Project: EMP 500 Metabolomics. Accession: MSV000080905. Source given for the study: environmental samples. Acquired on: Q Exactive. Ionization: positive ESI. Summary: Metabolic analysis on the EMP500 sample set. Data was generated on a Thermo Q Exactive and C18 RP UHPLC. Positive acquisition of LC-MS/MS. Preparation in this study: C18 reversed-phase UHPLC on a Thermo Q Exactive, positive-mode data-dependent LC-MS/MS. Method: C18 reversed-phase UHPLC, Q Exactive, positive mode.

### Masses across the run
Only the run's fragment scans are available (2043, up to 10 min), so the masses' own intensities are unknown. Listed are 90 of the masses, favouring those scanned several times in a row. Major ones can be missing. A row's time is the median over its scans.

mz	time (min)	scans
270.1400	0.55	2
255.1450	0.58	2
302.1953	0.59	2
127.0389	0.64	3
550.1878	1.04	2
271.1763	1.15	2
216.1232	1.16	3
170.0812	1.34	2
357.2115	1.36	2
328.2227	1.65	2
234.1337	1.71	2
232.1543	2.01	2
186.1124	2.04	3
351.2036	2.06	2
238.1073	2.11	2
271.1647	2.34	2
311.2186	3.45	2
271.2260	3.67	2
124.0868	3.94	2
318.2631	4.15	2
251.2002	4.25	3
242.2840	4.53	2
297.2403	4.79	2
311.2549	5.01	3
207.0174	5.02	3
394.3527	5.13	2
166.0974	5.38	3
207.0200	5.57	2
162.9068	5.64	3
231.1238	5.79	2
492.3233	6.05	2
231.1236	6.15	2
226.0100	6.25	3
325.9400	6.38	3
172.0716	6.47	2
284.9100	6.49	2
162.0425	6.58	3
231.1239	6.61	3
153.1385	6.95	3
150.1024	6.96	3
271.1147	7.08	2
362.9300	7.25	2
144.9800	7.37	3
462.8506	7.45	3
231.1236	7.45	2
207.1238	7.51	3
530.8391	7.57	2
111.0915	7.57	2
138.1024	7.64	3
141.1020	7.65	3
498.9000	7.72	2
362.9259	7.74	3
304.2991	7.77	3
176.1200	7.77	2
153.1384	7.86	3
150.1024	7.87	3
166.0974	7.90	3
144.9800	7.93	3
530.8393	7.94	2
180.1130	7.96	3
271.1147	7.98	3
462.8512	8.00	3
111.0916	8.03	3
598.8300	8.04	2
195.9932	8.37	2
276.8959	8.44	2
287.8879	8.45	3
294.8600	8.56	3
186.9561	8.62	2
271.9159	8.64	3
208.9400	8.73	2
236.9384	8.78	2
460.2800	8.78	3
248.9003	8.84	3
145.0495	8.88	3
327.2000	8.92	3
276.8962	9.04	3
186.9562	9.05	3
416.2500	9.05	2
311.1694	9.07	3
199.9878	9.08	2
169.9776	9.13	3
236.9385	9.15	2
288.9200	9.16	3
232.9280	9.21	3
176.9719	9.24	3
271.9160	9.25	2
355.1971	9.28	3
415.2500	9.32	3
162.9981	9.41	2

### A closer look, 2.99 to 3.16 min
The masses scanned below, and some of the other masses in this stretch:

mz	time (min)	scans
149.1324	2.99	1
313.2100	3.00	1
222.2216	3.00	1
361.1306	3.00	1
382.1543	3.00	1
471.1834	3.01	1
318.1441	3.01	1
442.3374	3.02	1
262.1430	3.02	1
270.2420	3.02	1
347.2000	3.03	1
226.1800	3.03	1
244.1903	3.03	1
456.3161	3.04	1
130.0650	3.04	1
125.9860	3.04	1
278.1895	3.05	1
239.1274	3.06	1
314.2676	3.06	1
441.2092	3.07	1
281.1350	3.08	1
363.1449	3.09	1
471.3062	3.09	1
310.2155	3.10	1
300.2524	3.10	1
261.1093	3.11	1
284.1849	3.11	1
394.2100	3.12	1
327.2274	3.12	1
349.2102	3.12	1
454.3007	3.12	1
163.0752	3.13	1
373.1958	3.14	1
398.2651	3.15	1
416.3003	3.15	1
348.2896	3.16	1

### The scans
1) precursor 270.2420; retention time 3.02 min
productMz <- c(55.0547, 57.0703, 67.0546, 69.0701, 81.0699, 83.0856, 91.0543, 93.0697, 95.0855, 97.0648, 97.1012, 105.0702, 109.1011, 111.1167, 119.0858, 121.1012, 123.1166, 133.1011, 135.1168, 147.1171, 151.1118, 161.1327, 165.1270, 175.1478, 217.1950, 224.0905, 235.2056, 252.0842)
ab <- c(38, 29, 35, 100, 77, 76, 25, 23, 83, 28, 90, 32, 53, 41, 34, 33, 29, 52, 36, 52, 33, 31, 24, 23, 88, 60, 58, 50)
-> Composition C16H32NO2+; not identified further.
Peaks:
  m/z 235.2056 C16H27O+
  m/z 217.1950 C16H25+
  m/z 175.1478 C13H19+
  m/z 147.1171 C11H15+
  m/z 135.1168 C10H15+
  m/z 133.1011 C10H13+
  m/z 123.1166 C9H15+
  m/z 121.1012 C9H13+
  m/z 119.0858 C9H11+
  m/z 111.1167 C8H15+
  m/z 109.1011 C8H13+
  m/z 105.0702 C8H9+
  m/z 97.1012 C7H13+
  m/z 97.0648 C6H9O+
  m/z 95.0855 C7H11+
  m/z 93.0697 C7H9+
  m/z 91.0543 C7H7+
  m/z 83.0856 C6H11+
  m/z 81.0699 C6H9+
  m/z 69.0701 C5H9+
  m/z 67.0546 C5H7+
  m/z 57.0703 C4H9+
  m/z 55.0547 C4H7+

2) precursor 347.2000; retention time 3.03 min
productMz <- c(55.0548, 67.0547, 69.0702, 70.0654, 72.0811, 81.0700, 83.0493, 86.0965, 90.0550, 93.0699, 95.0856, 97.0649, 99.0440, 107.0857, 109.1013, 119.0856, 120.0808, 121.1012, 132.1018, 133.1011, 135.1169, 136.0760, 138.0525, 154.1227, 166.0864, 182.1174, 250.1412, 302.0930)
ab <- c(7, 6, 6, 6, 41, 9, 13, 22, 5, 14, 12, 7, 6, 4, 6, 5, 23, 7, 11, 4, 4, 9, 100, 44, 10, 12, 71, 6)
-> Small ions: 154.1227 C9H16NO+, 136.0760 C8H10NO+, 121.1012 C9H13+, 120.0808 C8H10N+, 119.0856 C9H11+, 109.1013 C8H13+, 97.0649 C6H9O+, 95.0856 C7H11+, 93.0699 C7H9+, 86.0965 C5H12N+, 83.0493 C5H7O+, 81.0700 C6H9+, 72.0811 C4H10N+, 70.0654 C4H8N+, 69.0702 C5H9+, 67.0547 C5H7+, 55.0548 C4H7+. Commonly read as 120.0808 (phenylalanine immonium), 86.0965 (leucine or isoleucine immonium), though other structures fit. Formula: undetermined. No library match.

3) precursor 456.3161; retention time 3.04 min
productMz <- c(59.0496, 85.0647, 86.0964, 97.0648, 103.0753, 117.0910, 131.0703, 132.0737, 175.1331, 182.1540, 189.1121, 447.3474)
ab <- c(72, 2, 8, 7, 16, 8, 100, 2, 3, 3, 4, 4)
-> Ion C21H46NO9+, likely [M+NH4]+ of C21H42O9; structure open. Likely class: Organooxygen compounds.
Candidates for C21H42O9 [M+NH4]+, with the chance of each:
  CC(O)COC(C)COC(C)COC(C)COC(C)COC(C)COC(C)C(=O)O (in silico), p=0.15
  CC(O)COC(C)COC(C)COC(C)COC(C)COC(C)COCCC(=O)O, p=0.05
  other, p=0.80
Peaks:
  m/z 189.1121 C9H17O4+
  m/z 131.0703 C6H11O3+
  m/z 117.0910 C6H13O2+
  m/z 103.0753 C5H11O2+
  m/z 97.0648 C6H9O+
  m/z 59.0496 C3H7O+

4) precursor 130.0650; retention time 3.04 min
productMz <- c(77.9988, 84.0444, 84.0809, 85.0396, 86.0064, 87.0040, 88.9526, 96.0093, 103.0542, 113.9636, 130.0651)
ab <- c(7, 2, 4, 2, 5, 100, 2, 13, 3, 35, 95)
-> Tentative composition C9H8N+. Possibly formed in the source. Some main peaks are unassigned, so the spectrum may be mixed.

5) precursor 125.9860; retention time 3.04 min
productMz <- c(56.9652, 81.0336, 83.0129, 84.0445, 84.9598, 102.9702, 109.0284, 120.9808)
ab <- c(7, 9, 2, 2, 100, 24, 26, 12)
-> Probably not a sample metabolite as such: calcium adduct ion, CaC3H4NO2+.

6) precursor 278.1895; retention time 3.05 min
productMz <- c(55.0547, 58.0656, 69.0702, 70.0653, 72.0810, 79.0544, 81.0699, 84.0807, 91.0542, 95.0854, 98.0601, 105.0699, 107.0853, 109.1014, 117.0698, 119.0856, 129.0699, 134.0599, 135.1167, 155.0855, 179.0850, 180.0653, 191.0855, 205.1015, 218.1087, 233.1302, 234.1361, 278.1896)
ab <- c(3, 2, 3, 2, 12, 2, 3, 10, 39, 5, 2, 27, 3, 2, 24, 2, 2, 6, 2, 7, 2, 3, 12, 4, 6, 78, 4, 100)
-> Composition C20H24N+; not identified further. Likely class: Dibenzocycloheptenes.
Peaks:
  m/z 278.1896 C20H24N+ (precursor)
  m/z 205.1015 C16H13+
  m/z 191.0855 C15H11+
  m/z 155.0855 C12H11+
  m/z 117.0698 C9H9+
  m/z 107.0853 C8H11+
  m/z 105.0699 C8H9+
  m/z 95.0854 C7H11+
  m/z 91.0542 C7H7+
  m/z 84.0807 C5H10N+
  m/z 81.0699 C6H9+
  m/z 72.0810 C4H10N+

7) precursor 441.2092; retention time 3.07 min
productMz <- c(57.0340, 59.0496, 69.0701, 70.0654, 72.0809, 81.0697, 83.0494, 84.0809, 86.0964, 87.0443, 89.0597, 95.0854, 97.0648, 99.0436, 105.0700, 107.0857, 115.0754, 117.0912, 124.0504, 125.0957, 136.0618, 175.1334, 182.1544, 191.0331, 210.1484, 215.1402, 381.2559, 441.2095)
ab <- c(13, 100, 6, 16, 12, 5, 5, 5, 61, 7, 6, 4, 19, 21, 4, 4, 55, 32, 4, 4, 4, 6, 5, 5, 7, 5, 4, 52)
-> Small ions: 117.0912 C6H13O2+, 115.0754 C6H11O2+, 97.0648 C6H9O+, 89.0597 C4H9O2+, 87.0443 C4H7O2+, 86.0964 C5H12N+, 84.0809 C5H10N+, 72.0809 C4H10N+, 70.0654 C4H8N+, 69.0701 C5H9+, 59.0496 C3H7O+, 57.0340 C3H5O+. Commonly read as 86.0964 (leucine or isoleucine immonium), 70.0654 (proline immonium), though other structures fit. Tentative formulas, best first: C17H33N2O11+ 0.11. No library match.

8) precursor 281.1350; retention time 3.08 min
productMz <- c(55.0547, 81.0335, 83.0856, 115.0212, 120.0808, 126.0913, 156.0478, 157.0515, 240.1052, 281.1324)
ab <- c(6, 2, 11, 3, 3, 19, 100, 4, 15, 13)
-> Tentative composition C13H22NaO5+. This scan alone may not settle the call. Some main peaks are unassigned, so the spectrum may be mixed.

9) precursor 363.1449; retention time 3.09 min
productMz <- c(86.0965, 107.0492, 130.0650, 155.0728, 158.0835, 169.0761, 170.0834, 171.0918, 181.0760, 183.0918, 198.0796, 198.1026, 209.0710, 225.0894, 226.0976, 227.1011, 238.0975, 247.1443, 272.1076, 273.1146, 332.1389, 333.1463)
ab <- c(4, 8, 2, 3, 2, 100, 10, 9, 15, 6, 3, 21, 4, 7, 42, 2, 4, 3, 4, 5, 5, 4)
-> Composition C20H19N4O3+; not identified further.
Peaks:
  m/z 272.1076 C19H14NO+
  m/z 226.0976 C13H12N3O+
  m/z 198.1026 C12H12N3+
  m/z 183.0918 C12H11N2+
  m/z 181.0760 C12H9N2+
  m/z 171.0918 C11H11N2+
  m/z 169.0761 C11H9N2+
  m/z 107.0492 C7H7O+

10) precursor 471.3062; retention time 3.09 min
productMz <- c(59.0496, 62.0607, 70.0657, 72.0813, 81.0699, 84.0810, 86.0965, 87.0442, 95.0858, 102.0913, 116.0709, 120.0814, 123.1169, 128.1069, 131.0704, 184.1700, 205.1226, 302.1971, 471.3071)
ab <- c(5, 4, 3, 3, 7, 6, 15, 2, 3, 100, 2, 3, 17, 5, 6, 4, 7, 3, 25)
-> Ion C24H43N2O7+, likely [M+H]+ of C24H42N2O7; structure open.
Peaks:
  m/z 471.3071 C24H43N2O7+ (precursor)
  m/z 205.1226 C13H17O2+
  m/z 131.0704 C6H11O3+
  m/z 128.1069 C7H14NO+
  m/z 123.1169 C9H15+
  m/z 102.0913 C5H12NO+
  m/z 86.0965 C5H12N+
  m/z 84.0810 C5H10N+
  m/z 81.0699 C6H9+
  m/z 59.0496 C3H7O+

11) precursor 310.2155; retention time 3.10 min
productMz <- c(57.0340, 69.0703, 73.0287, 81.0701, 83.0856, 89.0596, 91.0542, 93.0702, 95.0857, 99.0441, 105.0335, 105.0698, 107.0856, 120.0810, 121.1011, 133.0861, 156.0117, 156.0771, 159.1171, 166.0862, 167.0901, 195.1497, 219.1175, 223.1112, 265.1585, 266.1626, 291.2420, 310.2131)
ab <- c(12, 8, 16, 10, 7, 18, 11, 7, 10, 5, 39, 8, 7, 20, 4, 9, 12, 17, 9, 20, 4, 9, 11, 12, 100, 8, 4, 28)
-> [M+H]+ of C21H27NO; a weak lead is Methadone, CCC(=O)C(CC(C)N(C)C)(c1ccccc1)c1ccccc1 or something close to it. This scan alone may not settle the call.
Candidates for C21H27NO [M+H]+, with the chance of each:
  Methadone, CCC(=O)C(CC(C)N(C)C)(c1ccccc1)c1ccccc1, p=0.27
  Isomethadone, CCC(=O)C(c1ccccc1)(c1ccccc1)C(C)CN(C)C, p=0.08
  other, p=0.65
Peaks:
  m/z 310.2131 C21H28NO+ (precursor)
  m/z 265.1585 C19H21O+
  m/z 223.1112 C16H15O+
  m/z 159.1171 C12H15+
  m/z 121.1011 C9H13+
  m/z 120.0810 C8H10N+
  m/z 107.0856 C8H11+
  m/z 105.0698 C8H9+
  m/z 105.0335 C7H5O+
  m/z 95.0857 C7H11+
  m/z 93.0702 C7H9+
  m/z 91.0542 C7H7+
  m/z 83.0856 C6H11+
  m/z 81.0701 C6H9+
  m/z 69.0703 C5H9+
  m/z 57.0340 C3H5O+

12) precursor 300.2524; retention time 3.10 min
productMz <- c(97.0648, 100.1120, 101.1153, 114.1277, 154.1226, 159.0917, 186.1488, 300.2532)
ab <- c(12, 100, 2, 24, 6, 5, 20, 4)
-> Composition C17H34NO3+; not identified further.
Peaks:
  m/z 300.2532 C17H34NO3+ (precursor)
  m/z 186.1488 C10H20NO2+
  m/z 154.1226 C9H16NO+
  m/z 114.1277 C7H16N+
  m/z 100.1120 C6H14N+
  m/z 97.0648 C6H9O+

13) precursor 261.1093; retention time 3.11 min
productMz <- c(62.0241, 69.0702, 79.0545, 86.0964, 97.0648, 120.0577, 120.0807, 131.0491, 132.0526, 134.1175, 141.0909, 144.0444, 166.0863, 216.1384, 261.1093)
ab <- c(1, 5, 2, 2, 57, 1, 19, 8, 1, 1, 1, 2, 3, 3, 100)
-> Small ions: 120.0807 C8H10N+, 97.0648 C6H9O+, 69.0702 C5H9+. Commonly read as 120.0807 (phenylalanine immonium), though other structures fit. Tentative formulas, best first: C10H17N2O6+ 0.09. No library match.

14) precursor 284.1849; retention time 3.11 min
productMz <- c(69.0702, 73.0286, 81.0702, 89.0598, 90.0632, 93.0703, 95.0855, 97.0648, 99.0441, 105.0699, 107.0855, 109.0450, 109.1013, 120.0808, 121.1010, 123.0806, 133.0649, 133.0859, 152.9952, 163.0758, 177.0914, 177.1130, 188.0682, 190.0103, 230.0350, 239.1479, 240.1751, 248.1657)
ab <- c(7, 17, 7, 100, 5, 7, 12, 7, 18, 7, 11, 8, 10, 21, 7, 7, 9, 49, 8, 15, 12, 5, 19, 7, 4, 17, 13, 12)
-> Tentative composition C15H26NO4+.
Peaks:
  m/z 248.1657 C15H22NO2+
  m/z 133.0649 C9H9O+
  m/z 123.0806 C8H11O+
  m/z 121.1010 C9H13+
  m/z 109.1013 C8H13+
  m/z 107.0855 C8H11+
  m/z 105.0699 C8H9+
  m/z 99.0441 C5H7O2+
  m/z 97.0648 C6H9O+
  m/z 95.0855 C7H11+
  m/z 93.0703 C7H9+
  m/z 81.0702 C6H9+
  m/z 73.0286 C3H5O2+
  m/z 69.0702 C5H9+

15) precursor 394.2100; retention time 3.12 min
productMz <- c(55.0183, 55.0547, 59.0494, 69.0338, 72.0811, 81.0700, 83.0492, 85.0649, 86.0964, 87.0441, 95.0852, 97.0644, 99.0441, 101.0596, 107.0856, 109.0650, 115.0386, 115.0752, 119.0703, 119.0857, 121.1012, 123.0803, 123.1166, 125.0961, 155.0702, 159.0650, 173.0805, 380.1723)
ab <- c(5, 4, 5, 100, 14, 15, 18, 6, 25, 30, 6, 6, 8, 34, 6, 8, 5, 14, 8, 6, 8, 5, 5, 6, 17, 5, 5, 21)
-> Small ions: 125.0961 C8H13O+, 123.1166 C9H15+, 121.1012 C9H13+, 119.0857 C9H11+, 119.0703 C5H11O3+, 109.0650 C7H9O+, 107.0856 C8H11+, 99.0441 C5H7O2+, 95.0852 C7H11+, 87.0441 C4H7O2+, 86.0964 C5H12N+, 85.0649 C5H9O+, 83.0492 C5H7O+, 81.0700 C6H9+, 72.0811 C4H10N+, 69.0338 C4H5O+, 59.0494 C3H7O+. Commonly read as 86.0964 (leucine or isoleucine immonium), though other structures fit. Formula: undetermined. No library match.

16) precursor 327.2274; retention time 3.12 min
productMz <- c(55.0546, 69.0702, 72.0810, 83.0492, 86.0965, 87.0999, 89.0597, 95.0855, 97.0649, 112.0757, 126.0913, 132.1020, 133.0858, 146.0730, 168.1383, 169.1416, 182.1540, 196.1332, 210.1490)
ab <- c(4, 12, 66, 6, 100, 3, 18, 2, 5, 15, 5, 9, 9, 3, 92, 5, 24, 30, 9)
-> Ion C17H31N2O4+, likely [M+H]+ of C17H30N2O4; structure open. Likely class: Carboxylic acids and derivatives.
Peaks:
  m/z 210.1490 C12H20NO2+
  m/z 196.1332 C11H18NO2+
  m/z 182.1540 C11H20NO+
  m/z 168.1383 C10H18NO+
  m/z 132.1020 C6H14NO2+
  m/z 126.0913 C7H12NO+
  m/z 112.0757 C6H10NO+
  m/z 97.0649 C6H9O+
  m/z 86.0965 C5H12N+
  m/z 83.0492 C5H7O+
  m/z 72.0810 C4H10N+
  m/z 69.0702 C5H9+

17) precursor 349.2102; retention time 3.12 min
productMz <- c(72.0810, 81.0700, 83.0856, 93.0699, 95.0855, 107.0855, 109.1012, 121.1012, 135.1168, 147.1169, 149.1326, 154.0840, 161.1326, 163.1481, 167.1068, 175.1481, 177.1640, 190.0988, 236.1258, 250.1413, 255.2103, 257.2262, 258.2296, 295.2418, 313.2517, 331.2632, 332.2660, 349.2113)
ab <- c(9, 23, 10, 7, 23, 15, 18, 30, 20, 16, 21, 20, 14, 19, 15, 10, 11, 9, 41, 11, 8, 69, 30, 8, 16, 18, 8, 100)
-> Appears at about the same time as scan 16, and together they fit one molecule, C17H30N2O4, as [M+H]+ there and [M+Na]+ here. So this ion is probably C17H30N2NaO4+.
Peaks:
  m/z 349.2113 C17H30N2NaO4+ (precursor)
  m/z 250.1413 C12H21NNaO3+
  m/z 236.1258 C11H19NNaO3+
  m/z 190.0988 C12H14O2+•
  m/z 177.1640 C13H21+
  m/z 175.1481 C13H19+
  m/z 167.1068 C10H15O2+
  m/z 163.1481 C12H19+
  m/z 161.1326 C12H17+
  m/z 154.0840 C6H13NNaO2+
  m/z 149.1326 C11H17+
  m/z 147.1169 C11H15+
  m/z 135.1168 C10H15+
  m/z 121.1012 C9H13+
  m/z 109.1012 C8H13+
  m/z 107.0855 C8H11+
  m/z 95.0855 C7H11+
  m/z 93.0699 C7H9+
  m/z 83.0856 C6H11+
  m/z 81.0700 C6H9+
  m/z 72.0810 C4H10N+

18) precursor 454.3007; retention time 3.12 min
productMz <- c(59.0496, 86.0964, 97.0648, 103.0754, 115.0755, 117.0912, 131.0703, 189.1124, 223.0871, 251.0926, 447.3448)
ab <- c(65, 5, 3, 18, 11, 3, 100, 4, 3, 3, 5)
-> Tentative composition C21H44NO9+.
Peaks:
  m/z 131.0703 C6H11O3+
  m/z 115.0755 C6H11O2+
  m/z 103.0754 C5H11O2+
  m/z 59.0496 C3H7O+

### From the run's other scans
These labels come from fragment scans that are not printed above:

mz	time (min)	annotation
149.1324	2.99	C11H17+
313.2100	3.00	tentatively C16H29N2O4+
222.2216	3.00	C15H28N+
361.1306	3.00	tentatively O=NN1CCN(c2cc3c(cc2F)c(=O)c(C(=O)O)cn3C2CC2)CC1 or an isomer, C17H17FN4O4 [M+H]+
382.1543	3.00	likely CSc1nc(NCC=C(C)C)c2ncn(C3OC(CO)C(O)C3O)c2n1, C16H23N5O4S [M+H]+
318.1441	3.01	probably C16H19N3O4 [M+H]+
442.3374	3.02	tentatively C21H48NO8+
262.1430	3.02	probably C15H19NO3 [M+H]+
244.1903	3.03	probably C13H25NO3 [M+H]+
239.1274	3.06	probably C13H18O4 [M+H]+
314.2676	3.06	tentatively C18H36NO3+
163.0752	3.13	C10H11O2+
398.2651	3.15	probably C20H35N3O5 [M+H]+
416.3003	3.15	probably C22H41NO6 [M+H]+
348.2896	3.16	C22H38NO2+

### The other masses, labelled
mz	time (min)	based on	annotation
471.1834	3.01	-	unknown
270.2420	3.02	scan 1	C16H32NO2+
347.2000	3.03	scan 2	unknown
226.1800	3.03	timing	probably [M+H-H2O]+ of the molecule that gives 244.1903 (C13H25NO3)
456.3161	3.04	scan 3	probably C21H42O9 [M+NH4]+
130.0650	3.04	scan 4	tentatively C9H8N+ (the spectrum may be mixed)
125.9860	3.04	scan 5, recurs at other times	probably a calcium adduct ion (perhaps background, or a peak's tail)
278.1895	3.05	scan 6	C20H24N+
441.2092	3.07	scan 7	unknown
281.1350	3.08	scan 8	tentatively C13H22NaO5+ (the spectrum may be mixed)
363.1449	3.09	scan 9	C20H19N4O3+
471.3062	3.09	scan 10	probably C24H42N2O7 [M+H]+
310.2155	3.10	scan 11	tentatively Methadone or an isomer, C21H27NO [M+H]+
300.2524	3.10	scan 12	C17H34NO3+
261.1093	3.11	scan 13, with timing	probably [M+Na]+ of the molecule that gives 239.1274 (C13H18O4)
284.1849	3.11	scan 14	tentatively C15H26NO4+
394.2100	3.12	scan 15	unknown
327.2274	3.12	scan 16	probably C17H30N2O4 [M+H]+
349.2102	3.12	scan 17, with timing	probably [M+Na]+ of the molecule that gives 327.2274 (C17H30N2O4)
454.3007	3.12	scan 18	tentatively C21H44NO9+
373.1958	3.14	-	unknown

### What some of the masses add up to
- At 3.03 min, 2 masses probably come from one molecule, C13H25NO3: 244.1903 [M+H]+ and 226.1800 [M+H-H2O]+.
- At 3.06 min, 2 masses probably come from one molecule, C13H18O4: 239.1274 [M+H]+ and 261.1093 [M+Na]+.
- At 3.12 min, 2 masses probably come from one molecule, C17H30N2O4: 327.2274 [M+H]+ and 349.2102 [M+Na]+.